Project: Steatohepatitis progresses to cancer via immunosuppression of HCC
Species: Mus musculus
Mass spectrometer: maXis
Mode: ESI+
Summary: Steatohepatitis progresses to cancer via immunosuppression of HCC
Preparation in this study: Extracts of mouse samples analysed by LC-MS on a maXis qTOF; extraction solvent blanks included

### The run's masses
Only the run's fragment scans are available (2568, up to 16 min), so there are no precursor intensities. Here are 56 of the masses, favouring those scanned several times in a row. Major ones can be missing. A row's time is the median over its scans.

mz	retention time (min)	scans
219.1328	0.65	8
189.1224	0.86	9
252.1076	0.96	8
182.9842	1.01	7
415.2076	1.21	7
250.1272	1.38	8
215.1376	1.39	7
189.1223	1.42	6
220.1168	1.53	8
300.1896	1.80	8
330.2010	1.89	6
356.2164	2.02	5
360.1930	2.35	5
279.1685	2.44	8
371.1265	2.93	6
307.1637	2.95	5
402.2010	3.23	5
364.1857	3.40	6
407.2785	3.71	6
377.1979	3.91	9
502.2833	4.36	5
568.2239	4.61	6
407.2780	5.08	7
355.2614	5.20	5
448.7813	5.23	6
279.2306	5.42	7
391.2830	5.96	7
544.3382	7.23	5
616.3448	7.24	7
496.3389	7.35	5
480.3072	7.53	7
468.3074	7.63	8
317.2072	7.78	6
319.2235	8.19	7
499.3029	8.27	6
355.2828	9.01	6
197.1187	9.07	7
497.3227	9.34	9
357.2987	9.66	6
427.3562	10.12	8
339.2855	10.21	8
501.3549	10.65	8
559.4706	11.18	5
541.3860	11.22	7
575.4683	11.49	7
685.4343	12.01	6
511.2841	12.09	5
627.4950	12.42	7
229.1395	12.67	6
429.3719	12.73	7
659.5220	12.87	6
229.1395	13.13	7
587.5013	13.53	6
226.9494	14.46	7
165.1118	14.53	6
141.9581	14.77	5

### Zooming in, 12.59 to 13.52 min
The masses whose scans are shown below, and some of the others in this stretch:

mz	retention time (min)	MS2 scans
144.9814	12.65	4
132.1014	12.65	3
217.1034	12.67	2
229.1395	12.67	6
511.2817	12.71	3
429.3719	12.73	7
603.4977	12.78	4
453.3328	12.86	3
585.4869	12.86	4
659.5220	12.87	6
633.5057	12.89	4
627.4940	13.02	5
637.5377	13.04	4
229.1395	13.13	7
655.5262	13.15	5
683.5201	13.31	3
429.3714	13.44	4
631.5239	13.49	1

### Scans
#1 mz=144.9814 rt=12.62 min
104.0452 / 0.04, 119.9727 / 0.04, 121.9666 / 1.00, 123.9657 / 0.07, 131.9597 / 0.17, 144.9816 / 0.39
Likely inorganic or metal-containing ion. Confidence 0.80.

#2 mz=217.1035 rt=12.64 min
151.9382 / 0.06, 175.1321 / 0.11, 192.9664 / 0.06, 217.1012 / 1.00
Likely inorganic or metal-containing ion. A better scan would help confirm this. Confidence 0.78.

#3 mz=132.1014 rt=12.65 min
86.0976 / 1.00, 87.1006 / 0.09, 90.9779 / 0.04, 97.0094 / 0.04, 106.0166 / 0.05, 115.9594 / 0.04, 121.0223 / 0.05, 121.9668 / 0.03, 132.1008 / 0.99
Ion formula C6H14NO2+; adduct and structure open. A better scan would help confirm this.

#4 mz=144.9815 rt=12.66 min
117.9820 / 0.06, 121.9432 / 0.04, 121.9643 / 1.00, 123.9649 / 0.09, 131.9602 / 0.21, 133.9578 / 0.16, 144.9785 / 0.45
Likely inorganic or metal-containing ion. Confidence 0.80.

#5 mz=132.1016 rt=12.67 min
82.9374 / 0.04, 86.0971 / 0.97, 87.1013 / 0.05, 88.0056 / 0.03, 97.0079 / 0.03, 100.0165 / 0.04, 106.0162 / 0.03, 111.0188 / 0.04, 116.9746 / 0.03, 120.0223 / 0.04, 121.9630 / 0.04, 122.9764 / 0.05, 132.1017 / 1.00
C6H14NO2+; most likely C6H13NO2 as [M+H]+. No structure assigned. A better scan would help confirm this. Confidence 0.71.
Annotated peaks:
- m/z 132.1017 C6H14NO2+ precursor
- m/z 86.0971 C5H12N+
Structure candidates for C6H13NO2 [M+H]+, most likely first:
- Isoleucine, CCC(C)C(N)C(=O)O: 0.25
- Leucine, CC(C)CC(N)C(=O)O: 0.06
- Norleucine, CCCCC(N)C(=O)O: 0.03
- none of these: 0.66

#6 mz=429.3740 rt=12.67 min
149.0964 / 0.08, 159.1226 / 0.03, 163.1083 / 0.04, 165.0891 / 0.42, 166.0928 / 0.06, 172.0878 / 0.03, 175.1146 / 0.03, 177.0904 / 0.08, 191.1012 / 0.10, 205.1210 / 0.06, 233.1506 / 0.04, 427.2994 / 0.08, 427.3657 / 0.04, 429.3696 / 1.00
Ion formula C29H49O2+; adduct and structure open. A better scan would help confirm this.

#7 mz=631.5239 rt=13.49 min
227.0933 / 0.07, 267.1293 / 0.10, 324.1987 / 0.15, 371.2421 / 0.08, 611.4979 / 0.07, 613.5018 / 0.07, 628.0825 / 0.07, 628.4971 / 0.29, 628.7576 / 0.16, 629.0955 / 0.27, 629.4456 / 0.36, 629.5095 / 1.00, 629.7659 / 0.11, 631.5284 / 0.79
Ion formula probably C40H71O5+. A better scan would help confirm this.

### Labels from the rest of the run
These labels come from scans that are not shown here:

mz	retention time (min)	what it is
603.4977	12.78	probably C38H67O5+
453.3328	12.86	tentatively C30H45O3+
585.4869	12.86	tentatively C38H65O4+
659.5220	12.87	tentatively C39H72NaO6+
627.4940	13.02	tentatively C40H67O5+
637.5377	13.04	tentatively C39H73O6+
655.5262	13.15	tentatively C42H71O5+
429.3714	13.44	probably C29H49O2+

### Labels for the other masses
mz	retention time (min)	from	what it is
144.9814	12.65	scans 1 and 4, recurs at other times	probably an inorganic or metal-containing ion (perhaps background, or a peak's tail)
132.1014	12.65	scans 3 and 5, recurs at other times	probably C6H13NO2 [M+H]+ (perhaps background, or a peak's tail)
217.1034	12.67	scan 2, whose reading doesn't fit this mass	unknown
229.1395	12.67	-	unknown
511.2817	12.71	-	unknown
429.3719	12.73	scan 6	probably C29H49O2+
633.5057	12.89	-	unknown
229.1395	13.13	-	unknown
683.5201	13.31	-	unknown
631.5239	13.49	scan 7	tentatively C40H71O5+